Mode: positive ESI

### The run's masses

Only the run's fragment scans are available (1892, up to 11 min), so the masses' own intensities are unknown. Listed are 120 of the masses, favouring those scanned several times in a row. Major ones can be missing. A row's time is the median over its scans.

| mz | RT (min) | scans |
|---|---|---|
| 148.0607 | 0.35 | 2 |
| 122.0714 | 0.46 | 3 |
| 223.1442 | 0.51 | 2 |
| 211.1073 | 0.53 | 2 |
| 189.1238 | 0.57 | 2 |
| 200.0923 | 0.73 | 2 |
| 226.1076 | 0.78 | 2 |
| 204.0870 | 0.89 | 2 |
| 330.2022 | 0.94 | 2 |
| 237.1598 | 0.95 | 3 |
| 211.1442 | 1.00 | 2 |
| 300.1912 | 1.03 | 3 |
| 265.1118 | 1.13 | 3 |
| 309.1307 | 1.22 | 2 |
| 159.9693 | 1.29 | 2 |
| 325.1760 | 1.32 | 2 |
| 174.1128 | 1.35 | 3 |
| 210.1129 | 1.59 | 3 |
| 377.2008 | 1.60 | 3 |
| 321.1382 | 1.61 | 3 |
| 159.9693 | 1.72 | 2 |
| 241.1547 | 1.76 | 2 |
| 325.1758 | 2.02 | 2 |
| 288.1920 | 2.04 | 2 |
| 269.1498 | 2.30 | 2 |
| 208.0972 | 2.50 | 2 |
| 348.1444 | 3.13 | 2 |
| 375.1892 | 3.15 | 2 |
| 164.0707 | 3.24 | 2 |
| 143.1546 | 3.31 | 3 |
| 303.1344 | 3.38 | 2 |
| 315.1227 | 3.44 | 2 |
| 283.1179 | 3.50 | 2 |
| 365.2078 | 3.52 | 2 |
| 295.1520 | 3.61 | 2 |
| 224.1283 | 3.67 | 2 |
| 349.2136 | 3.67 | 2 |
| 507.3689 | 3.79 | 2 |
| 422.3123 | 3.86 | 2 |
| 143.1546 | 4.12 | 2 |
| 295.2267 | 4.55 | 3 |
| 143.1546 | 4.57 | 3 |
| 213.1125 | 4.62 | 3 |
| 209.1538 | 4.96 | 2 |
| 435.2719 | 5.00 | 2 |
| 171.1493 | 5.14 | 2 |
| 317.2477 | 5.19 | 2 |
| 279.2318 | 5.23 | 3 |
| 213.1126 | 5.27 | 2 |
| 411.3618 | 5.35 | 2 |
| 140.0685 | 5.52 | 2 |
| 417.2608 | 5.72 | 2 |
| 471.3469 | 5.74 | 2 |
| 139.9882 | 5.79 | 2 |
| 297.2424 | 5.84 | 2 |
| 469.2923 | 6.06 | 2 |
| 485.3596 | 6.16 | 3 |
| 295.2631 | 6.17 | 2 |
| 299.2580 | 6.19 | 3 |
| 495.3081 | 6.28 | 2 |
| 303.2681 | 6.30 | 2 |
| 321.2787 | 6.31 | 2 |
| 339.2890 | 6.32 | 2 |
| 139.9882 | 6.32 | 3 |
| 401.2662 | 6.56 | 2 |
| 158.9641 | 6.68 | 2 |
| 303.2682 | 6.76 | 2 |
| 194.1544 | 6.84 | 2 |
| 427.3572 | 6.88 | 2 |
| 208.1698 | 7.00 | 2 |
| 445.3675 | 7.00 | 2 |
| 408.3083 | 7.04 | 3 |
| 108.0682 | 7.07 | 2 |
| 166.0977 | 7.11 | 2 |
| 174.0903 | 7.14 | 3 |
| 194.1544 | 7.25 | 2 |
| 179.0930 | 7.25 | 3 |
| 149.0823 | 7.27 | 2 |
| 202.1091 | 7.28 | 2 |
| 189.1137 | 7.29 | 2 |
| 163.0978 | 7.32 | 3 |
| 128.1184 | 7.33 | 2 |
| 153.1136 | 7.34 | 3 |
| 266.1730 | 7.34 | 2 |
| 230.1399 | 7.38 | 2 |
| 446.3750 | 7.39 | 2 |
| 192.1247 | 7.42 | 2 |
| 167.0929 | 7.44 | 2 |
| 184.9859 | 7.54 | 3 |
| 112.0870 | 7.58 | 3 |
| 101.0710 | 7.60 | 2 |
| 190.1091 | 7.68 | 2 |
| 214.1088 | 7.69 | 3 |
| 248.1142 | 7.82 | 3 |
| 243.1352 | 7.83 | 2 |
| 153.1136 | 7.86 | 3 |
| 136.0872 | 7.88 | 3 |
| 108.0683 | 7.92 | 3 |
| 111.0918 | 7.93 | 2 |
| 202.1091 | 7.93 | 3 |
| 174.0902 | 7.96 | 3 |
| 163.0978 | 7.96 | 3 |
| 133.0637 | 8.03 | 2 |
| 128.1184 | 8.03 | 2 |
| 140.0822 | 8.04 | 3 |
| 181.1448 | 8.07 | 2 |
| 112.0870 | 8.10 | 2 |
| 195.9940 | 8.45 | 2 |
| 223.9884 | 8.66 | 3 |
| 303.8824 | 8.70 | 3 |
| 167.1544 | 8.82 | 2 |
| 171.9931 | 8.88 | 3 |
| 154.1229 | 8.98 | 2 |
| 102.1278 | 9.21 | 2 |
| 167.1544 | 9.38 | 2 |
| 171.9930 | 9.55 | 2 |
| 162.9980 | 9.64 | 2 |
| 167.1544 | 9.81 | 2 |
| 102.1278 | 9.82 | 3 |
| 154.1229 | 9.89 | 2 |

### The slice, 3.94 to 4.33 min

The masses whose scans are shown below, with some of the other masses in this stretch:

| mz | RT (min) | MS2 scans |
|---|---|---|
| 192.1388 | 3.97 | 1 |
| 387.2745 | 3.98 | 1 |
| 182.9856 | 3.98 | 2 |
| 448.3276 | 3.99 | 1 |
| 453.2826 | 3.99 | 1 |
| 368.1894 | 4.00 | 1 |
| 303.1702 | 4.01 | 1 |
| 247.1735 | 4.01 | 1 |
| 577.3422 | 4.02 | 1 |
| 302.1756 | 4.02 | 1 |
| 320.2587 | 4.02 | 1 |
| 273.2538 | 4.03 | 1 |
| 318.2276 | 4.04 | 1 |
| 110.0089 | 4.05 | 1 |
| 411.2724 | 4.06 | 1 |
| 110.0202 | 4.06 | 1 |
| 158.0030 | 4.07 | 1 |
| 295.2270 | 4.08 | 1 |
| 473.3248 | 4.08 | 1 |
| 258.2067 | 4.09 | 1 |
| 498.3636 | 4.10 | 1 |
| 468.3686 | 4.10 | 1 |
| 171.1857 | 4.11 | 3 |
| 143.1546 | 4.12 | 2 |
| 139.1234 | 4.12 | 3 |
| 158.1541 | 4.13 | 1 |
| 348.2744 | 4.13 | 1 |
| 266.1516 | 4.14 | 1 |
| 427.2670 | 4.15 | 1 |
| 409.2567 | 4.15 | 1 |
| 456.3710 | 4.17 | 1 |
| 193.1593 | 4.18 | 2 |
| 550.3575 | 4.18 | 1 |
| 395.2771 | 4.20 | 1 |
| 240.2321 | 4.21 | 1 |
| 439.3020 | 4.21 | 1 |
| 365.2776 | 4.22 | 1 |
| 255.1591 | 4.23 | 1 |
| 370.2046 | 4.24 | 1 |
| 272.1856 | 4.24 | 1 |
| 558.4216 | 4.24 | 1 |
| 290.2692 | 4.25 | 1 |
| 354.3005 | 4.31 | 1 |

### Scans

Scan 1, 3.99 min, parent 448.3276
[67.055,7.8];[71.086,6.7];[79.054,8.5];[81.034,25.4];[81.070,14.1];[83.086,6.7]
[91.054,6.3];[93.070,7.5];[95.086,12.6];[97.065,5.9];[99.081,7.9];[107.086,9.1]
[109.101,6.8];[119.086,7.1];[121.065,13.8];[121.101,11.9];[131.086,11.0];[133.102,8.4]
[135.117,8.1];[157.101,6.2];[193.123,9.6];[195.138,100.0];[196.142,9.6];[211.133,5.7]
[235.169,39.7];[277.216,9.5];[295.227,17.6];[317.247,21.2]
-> Best ion formula, uncertain: C23H46NO7+. Another ion of the same compound would help confirm this.
Fragment ions: m/z 67.055 C5H7+; m/z 71.086 C5H11+; m/z 79.054 C6H7+; m/z 81.034 C5H5O+; m/z 81.070 C6H9+; m/z 83.086 C6H11+; m/z 91.054 C7H7+; m/z 93.070 C7H9+; m/z 95.086 C7H11+; m/z 97.065 C6H9O+; m/z 99.081 C6H11O+; m/z 107.086 C8H11+; m/z 109.101 C8H13+; m/z 119.086 C9H11+; m/z 121.065 C8H9O+; m/z 121.101 C9H13+; m/z 131.086 C10H11+; m/z 133.102 C10H13+; m/z 135.117 C10H15+; m/z 157.101 C12H13+; m/z 193.123 C12H17O2+; m/z 195.138 C12H19O2+; m/z 211.133 C12H19O3+; m/z 235.169 C15H23O2+; m/z 317.247 C21H33O2+

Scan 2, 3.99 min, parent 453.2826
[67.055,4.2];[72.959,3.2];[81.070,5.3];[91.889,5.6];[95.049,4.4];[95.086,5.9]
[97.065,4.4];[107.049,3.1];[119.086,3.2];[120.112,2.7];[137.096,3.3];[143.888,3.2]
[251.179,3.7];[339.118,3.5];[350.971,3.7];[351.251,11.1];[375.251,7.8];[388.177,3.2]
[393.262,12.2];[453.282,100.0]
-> Best ion formula, uncertain: C23H42NaO7+.
Fragment ions: m/z 67.055 C5H7+; m/z 81.070 C6H9+; m/z 95.049 C6H7O+; m/z 95.086 C7H11+; m/z 97.065 C6H9O+; m/z 107.049 C7H7O+; m/z 119.086 C9H11+; m/z 137.096 C9H13O+; m/z 351.251 C19H36NaO4+ (C4H6O3 lost); m/z 375.251 C21H36NaO4+ (C2H6O3 lost); m/z 393.262 C21H38NaO5+ (C2H4O2 lost); m/z 453.282 precursor

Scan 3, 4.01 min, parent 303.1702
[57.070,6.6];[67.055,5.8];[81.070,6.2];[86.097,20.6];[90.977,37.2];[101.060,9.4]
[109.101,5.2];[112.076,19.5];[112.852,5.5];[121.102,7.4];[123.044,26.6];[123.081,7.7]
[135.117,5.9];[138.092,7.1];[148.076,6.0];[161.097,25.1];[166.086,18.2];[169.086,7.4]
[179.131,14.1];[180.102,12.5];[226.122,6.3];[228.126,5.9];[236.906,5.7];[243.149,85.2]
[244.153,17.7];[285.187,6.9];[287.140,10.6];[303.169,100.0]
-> Likely formula C17H22N2O3 ([M+H]+, ion C17H23N2O3+). This scan alone may not settle the call.
Chance of each structure for C17H22N2O3 [M+H]+: CCC1=C(C)C(=O)NC1=Cc1[nH]c(C)c(CCC(=O)O)c1C (23%); other (77%)
Fragment ions: m/z 57.070 C4H9+; m/z 67.055 C5H7+; m/z 81.070 C6H9+; m/z 86.097 C5H12N+; m/z 101.060 C5H9O2+; m/z 109.101 C8H13+ (C9H10N2O3 lost); m/z 112.076 C6H10NO+ (C11H13NO2 lost); m/z 121.102 C9H13+ (C8H10N2O3 lost); m/z 123.044 C7H7O2+ (C10H16N2O lost); m/z 123.081 C8H11O+ (C9H12N2O2 lost); m/z 135.117 C10H15+ (C7H8N2O3 lost); m/z 138.092 C8H12NO+ (C9H11NO2 lost); m/z 148.076 C9H10NO+ (C8H13NO2 lost); m/z 161.097 C11H13O+ (C6H10N2O2 lost); m/z 166.086 C9H12NO2+ (C8H11NO lost); m/z 169.086 C9H13O3+ (C8H10N2 lost); m/z 179.131 C11H17NO+•; m/z 180.102 C10H14NO2+ (C7H9NO lost); m/z 243.149 C15H19N2O+ (C2H4O2 lost); m/z 287.140 C16H19N2O3+ (CH4 lost); m/z 303.169 precursor

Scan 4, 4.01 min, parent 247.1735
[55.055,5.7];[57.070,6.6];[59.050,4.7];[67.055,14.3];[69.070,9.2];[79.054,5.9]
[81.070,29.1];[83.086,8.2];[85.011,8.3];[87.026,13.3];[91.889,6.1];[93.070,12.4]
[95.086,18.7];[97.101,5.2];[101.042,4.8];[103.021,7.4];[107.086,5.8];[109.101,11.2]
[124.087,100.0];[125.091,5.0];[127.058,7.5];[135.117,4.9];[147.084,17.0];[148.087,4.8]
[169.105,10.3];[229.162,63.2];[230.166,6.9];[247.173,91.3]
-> Neutral losses: H2O to 229.162. Small ions: 97.101 C7H13+, 83.086 C6H11+, 69.070 C5H9+, 57.070 C4H9+, 55.055 C4H7+.

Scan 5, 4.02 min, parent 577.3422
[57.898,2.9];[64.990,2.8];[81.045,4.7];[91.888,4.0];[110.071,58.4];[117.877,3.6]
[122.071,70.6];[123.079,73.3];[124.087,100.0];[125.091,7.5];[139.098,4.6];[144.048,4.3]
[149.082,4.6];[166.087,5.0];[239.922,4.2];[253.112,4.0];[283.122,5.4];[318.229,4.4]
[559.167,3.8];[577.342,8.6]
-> Small ions: 166.087 C9H12NO2+, 124.087 C6H10N3+, 122.071 C6H8N3+, 110.071 C5H8N3+. Commonly read as 110.071 (histidine immonium), though other structures fit. Ranked ion formulas (unconfirmed): C30H49N4O5S+ 0.14.

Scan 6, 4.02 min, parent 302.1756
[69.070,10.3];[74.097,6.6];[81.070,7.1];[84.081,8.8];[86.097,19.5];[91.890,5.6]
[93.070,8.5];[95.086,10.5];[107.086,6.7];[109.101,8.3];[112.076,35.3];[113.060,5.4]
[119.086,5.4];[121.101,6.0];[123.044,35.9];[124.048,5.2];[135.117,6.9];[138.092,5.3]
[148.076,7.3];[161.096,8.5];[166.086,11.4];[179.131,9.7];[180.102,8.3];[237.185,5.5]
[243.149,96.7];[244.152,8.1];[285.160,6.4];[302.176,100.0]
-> Likely formula C18H23NO3 ([M+H]+, ion C18H24NO3+).
Chance of each structure for C18H23NO3 [M+H]+: O=C(C=CC=CCCc1ccc(O)c(O)c1)N1CCCCC1 (in silico) (17%); other (83%)
Fragment ions: m/z 69.070 C5H9+; m/z 74.097 C4H12N+; m/z 81.070 C6H9+; m/z 84.081 C5H10N+; m/z 86.097 C5H12N+; m/z 93.070 C7H9+; m/z 95.086 C7H11+; m/z 107.086 C8H11+ (C10H13NO3 lost); m/z 109.101 C8H13+ (C10H11NO3 lost); m/z 112.076 C6H10NO+ (C12H14O2 lost); m/z 113.060 C6H9O2+ (C12H15NO lost); m/z 119.086 C9H11+ (C9H13NO3 lost); m/z 121.101 C9H13+ (C9H11NO3 lost); m/z 123.044 C7H7O2+ (C11H17NO lost); m/z 135.117 C10H15+ (C8H9NO3 lost); m/z 138.092 C8H12NO+ (C10H12O2 lost); m/z 148.076 C9H10NO+ (C9H14O2 lost); m/z 161.096 C11H13O+ (C7H11NO2 lost); m/z 166.086 C9H12NO2+ (C9H12O lost); m/z 179.131 C11H17NO+•; m/z 180.102 C10H14NO2+ (C8H10O lost); m/z 302.176 precursor

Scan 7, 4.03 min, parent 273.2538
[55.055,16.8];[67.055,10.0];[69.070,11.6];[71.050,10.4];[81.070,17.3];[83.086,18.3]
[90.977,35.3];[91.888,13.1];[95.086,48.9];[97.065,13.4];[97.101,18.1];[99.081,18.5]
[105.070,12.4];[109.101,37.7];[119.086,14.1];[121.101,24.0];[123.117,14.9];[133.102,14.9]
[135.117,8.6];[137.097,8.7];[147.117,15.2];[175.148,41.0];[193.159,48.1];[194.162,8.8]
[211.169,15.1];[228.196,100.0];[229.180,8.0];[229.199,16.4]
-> Neutral losses: C2H7N to 228.196. Small ions: 123.117 C9H15+, 109.101 C8H13+, 99.081 C6H11O+, 97.101 C7H13+, 95.086 C7H11+, 83.086 C6H11+, 81.070 C6H9+, 71.050 C4H7O+, 69.070 C5H9+, 67.055 C5H7+, 55.055 C4H7+. Ranked ion formulas (unconfirmed): C15H33N2O2+ 0.25.

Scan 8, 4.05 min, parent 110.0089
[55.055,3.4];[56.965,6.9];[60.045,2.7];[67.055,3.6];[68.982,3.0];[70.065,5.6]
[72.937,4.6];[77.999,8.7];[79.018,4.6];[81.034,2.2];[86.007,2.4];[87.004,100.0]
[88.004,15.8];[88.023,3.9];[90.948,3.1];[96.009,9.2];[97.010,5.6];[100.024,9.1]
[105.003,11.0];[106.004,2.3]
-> Likely magnesium adduct ion: MgC3H4NO2+.

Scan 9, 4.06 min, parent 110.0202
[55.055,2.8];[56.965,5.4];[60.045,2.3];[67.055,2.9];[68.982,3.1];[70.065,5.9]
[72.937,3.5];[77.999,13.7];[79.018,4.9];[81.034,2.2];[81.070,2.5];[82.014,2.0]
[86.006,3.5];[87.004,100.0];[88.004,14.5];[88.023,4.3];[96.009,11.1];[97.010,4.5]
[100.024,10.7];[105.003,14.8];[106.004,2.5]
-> Reads as inorganic or metal-containing ion.

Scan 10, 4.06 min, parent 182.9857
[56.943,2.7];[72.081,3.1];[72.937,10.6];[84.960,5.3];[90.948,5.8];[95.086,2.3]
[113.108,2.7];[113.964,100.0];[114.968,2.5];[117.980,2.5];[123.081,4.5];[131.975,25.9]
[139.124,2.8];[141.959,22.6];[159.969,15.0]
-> Reads as inorganic or metal-containing ion.

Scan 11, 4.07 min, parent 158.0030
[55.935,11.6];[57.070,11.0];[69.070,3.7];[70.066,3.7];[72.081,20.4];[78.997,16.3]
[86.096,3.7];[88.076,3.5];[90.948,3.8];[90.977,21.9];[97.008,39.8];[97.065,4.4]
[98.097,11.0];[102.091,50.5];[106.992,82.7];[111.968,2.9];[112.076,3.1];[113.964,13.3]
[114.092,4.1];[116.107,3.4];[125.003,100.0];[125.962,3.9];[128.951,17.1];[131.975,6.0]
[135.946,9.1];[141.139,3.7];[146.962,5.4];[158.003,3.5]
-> No annotation.

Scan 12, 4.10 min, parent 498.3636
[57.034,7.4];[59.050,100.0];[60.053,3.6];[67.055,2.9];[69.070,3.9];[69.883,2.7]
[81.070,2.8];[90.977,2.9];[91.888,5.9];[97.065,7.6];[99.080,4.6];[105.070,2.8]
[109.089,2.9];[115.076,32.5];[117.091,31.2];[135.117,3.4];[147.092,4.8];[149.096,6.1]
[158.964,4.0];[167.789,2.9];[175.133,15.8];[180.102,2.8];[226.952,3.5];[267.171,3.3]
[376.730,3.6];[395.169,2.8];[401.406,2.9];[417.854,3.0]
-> Likely formula C24H48O9 ([M+NH4]+, ion C24H52NO9+). Class: Organooxygen compounds.
Fragment ions: m/z 57.034 C3H5O+; m/z 59.050 C3H7O+; m/z 97.065 C6H9O+; m/z 99.080 C6H11O+; m/z 115.076 C6H11O2+; m/z 117.091 C6H13O2+; m/z 149.096 C10H13O+; m/z 175.133 C9H19O3+

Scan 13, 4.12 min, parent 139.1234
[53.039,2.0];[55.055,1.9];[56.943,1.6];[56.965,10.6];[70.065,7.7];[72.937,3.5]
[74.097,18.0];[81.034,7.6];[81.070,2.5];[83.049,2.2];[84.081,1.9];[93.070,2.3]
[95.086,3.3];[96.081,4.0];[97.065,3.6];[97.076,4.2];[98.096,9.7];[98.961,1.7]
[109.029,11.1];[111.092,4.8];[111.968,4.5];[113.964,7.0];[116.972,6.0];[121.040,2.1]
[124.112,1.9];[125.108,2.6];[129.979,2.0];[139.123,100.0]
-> Best ion formula, uncertain: C8H15N2+. The call may need more than this one scan.
Fragment ions: m/z 53.039 C4H5+ (C4H10N2 lost); m/z 55.055 C4H7+ (C4H8N2 lost); m/z 70.065 C4H8N+ (C4H7N lost); m/z 74.097 C4H12N+ (C4H3N lost); m/z 81.070 C6H9+ (C2H6N2 lost); m/z 84.081 C5H10N+ (C3H5N lost); m/z 93.070 C7H9+ (CH6N2 lost); m/z 95.086 C7H11+ (CH4N2 lost); m/z 96.081 C6H10N+ (C2H5N lost); m/z 97.076 C5H9N2+ (C3H6 lost); m/z 98.096 C6H12N+ (C2H3N lost); m/z 111.092 C6H11N2+ (C2H4 lost); m/z 125.108 C7H13N2+ (CH2 lost); m/z 139.123 precursor

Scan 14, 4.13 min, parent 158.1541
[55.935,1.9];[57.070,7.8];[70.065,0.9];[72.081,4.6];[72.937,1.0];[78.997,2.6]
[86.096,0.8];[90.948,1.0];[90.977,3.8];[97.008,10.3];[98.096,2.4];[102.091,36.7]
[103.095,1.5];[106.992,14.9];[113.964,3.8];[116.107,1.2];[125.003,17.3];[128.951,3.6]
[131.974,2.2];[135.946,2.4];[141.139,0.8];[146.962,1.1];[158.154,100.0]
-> The ion is C9H20NO+.

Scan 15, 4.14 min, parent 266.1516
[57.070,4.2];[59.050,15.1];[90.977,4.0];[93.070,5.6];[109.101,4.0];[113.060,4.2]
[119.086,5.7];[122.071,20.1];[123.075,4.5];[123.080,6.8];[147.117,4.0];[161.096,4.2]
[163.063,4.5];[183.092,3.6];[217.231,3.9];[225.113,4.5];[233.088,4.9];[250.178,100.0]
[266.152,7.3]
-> The ion is C13H25KNO2+. Another ion of the same compound would help confirm this. Some main peaks are unassigned, so the spectrum may be mixed.

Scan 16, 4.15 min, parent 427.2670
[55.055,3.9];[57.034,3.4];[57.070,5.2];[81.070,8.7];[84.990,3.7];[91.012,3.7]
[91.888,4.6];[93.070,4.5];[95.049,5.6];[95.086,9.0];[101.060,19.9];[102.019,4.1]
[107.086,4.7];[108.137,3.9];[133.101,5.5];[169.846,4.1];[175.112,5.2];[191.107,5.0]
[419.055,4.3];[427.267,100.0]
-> Best ion formula, uncertain: C21H40NaO7+. Another ion of the same compound would help confirm this.
Fragment ions: m/z 55.055 C4H7+; m/z 57.034 C3H5O+; m/z 57.070 C4H9+; m/z 81.070 C6H9+; m/z 84.990 CH2NaO3+; m/z 93.070 C7H9+; m/z 95.049 C6H7O+; m/z 95.086 C7H11+; m/z 101.060 C5H9O2+; m/z 107.086 C8H11+; m/z 133.101 C10H13+; m/z 175.112 C12H15O+; m/z 191.107 C12H15O2+; m/z 427.267 precursor

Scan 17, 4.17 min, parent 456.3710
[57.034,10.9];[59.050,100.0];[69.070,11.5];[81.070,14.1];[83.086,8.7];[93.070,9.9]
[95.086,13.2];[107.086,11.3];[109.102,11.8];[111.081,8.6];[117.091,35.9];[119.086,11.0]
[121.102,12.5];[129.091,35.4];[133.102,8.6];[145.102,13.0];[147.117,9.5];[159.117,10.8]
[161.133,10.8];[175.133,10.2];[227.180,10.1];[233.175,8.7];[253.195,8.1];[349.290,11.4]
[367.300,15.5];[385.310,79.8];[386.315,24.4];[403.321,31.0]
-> Small ions: 161.133 C12H17+, 159.117 C12H15+, 147.117 C11H15+, 145.102 C11H13+, 133.102 C10H13+, 129.091 C7H13O2+, 121.102 C9H13+, 119.086 C9H11+, 117.091 C6H13O2+, 111.081 C7H11O+, 109.102 C8H13+, 107.086 C8H11+, 95.086 C7H11+, 93.070 C7H9+, 83.086 C6H11+, 81.070 C6H9+, 69.070 C5H9+, 59.050 C3H7O+.

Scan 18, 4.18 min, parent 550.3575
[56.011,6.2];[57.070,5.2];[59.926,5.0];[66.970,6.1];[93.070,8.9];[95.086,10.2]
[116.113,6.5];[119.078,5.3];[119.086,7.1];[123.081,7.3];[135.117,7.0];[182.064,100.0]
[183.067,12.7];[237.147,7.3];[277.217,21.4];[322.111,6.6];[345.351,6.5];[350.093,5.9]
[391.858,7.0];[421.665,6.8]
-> Small ions: 135.117 C10H15+, 123.081 C8H11O+, 119.086 C9H11+, 95.086 C7H11+, 93.070 C7H9+.

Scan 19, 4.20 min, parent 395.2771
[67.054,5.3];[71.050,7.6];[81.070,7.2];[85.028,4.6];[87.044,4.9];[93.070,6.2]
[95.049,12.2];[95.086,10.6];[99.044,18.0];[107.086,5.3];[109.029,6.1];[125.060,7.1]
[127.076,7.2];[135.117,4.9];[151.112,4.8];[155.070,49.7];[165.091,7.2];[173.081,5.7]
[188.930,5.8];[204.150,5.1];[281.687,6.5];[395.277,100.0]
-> Small ions: 165.091 C10H13O2+, 155.070 C8H11O3+, 151.112 C10H15O+, 135.117 C10H15+, 127.076 C7H11O2+, 125.060 C7H9O2+, 109.029 C6H5O2+, 107.086 C8H11+, 99.044 C5H7O2+, 95.086 C7H11+, 95.049 C6H7O+, 93.070 C7H9+, 87.044 C4H7O2+, 85.028 C4H5O2+, 81.070 C6H9+, 71.050 C4H7O+, 67.054 C5H7+. Ranked ion formulas (unconfirmed): C21H40NaO5+ 0.09.

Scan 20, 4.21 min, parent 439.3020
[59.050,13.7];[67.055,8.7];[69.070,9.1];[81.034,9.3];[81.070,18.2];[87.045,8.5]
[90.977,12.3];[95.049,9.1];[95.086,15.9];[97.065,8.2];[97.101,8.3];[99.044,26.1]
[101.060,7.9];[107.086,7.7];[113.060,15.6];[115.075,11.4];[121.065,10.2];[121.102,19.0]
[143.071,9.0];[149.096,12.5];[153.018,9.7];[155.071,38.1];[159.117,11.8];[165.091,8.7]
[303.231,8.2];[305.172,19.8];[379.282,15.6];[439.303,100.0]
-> Neutral losses: C2H4O2 to 379.282. Small ions: 159.117 C12H15+, 155.071 C8H11O3+, 149.096 C10H13O+, 143.071 C7H11O3+, 121.102 C9H13+, 121.065 C8H9O+, 115.075 C6H11O2+, 113.060 C6H9O2+, 107.086 C8H11+, 101.060 C5H9O2+, 99.044 C5H7O2+, 97.101 C7H13+, 97.065 C6H9O+, 95.086 C7H11+, 95.049 C6H7O+, 87.045 C4H7O2+, 81.070 C6H9+, 81.034 C5H5O+, 69.070 C5H9+, 67.055 C5H7+, 59.050 C3H7O+.

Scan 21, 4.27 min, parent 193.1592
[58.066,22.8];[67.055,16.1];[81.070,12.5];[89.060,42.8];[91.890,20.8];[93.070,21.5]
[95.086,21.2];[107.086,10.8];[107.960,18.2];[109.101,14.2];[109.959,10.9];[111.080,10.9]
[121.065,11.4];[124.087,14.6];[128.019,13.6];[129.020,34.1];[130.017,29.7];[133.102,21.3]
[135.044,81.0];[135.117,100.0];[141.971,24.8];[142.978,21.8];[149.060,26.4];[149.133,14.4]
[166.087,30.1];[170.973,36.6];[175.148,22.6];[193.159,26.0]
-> Best ion formula, uncertain: C13H21O+. Possibly formed in the source. Some main peaks are unassigned, so the spectrum may be mixed.

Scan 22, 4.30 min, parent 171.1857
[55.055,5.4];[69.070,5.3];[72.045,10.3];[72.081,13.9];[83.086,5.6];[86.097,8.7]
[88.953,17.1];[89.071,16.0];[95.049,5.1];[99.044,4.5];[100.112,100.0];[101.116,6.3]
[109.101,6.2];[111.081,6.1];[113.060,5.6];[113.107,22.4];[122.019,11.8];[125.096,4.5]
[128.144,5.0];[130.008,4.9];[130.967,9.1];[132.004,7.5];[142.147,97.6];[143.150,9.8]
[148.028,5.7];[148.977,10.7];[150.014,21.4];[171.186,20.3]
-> Likely formula C10H22N2 ([M+H]+, ion C10H23N2+).
Fragment ions: m/z 55.055 C4H7+ (C6H16N2 lost); m/z 69.070 C5H9+ (C5H14N2 lost); m/z 72.081 C4H10N+ (C6H13N lost); m/z 83.086 C6H11+ (C4H12N2 lost); m/z 86.097 C5H12N+ (C5H11N lost); m/z 100.112 C6H14N+ (C4H9N lost); m/z 113.107 C6H13N2+ (C4H10 lost); m/z 128.144 C8H18N+ (C2H5N lost); m/z 171.186 precursor

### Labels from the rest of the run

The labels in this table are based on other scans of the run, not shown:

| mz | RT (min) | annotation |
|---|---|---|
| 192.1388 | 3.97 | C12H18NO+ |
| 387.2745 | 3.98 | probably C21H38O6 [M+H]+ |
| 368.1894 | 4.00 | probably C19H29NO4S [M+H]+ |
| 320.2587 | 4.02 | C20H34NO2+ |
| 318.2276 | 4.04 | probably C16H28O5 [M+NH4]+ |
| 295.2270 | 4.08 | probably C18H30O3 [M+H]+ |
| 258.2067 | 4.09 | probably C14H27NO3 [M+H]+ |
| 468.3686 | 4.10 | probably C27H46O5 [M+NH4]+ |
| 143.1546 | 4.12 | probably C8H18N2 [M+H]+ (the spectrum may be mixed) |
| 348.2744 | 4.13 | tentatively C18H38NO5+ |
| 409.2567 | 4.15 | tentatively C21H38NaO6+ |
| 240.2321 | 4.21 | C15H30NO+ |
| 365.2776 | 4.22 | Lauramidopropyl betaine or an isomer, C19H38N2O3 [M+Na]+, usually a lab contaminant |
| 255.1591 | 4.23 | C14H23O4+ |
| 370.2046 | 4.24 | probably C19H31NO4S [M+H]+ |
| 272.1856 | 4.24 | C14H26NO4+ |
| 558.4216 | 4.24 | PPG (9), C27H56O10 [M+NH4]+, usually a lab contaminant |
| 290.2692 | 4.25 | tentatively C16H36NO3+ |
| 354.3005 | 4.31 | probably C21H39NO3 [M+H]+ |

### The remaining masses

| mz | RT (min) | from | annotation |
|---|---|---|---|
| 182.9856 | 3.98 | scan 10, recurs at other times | probably an inorganic or metal-containing ion (perhaps background, or a peak's tail) |
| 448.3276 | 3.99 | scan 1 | tentatively C23H46NO7+ |
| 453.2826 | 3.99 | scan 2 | tentatively C23H42NaO7+ |
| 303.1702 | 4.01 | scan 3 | probably C17H22N2O3 [M+H]+ |
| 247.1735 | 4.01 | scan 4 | unlabelled |
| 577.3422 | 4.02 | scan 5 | unlabelled |
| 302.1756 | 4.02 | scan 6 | probably C18H23NO3 [M+H]+ |
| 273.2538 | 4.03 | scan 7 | unlabelled |
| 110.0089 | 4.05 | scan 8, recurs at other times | probably a magnesium adduct ion (perhaps background, or a peak's tail) |
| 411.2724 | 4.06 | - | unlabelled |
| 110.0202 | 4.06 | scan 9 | probably an inorganic or metal-containing ion |
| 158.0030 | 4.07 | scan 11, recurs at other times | unlabelled (perhaps background, or a peak's tail) |
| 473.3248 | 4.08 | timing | probably [M+Na]+ of the molecule that gives 468.3686 (C27H46O5) |
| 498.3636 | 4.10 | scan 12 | probably C24H48O9 [M+NH4]+ |
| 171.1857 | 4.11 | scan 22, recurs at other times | probably C10H22N2 [M+H]+ (perhaps background, or a peak's tail) |
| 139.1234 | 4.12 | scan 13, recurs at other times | tentatively C8H15N2+ (perhaps background, or a peak's tail) |
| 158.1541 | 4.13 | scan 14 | probably C9H20NO+ |
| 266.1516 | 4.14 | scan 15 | probably C13H25KNO2+ (the spectrum may be mixed) |
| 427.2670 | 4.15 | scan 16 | tentatively C21H40NaO7+ |
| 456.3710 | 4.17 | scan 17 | unlabelled |
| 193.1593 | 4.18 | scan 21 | tentatively C13H21O+ (the spectrum may be mixed) |
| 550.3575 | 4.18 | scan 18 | unlabelled |
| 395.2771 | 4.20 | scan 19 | unlabelled |
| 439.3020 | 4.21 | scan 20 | unlabelled |

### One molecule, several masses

- At 4.10 min, 2 masses probably come from one molecule, C27H46O5: 468.3686 [M+NH4]+ and 473.3248 [M+Na]+.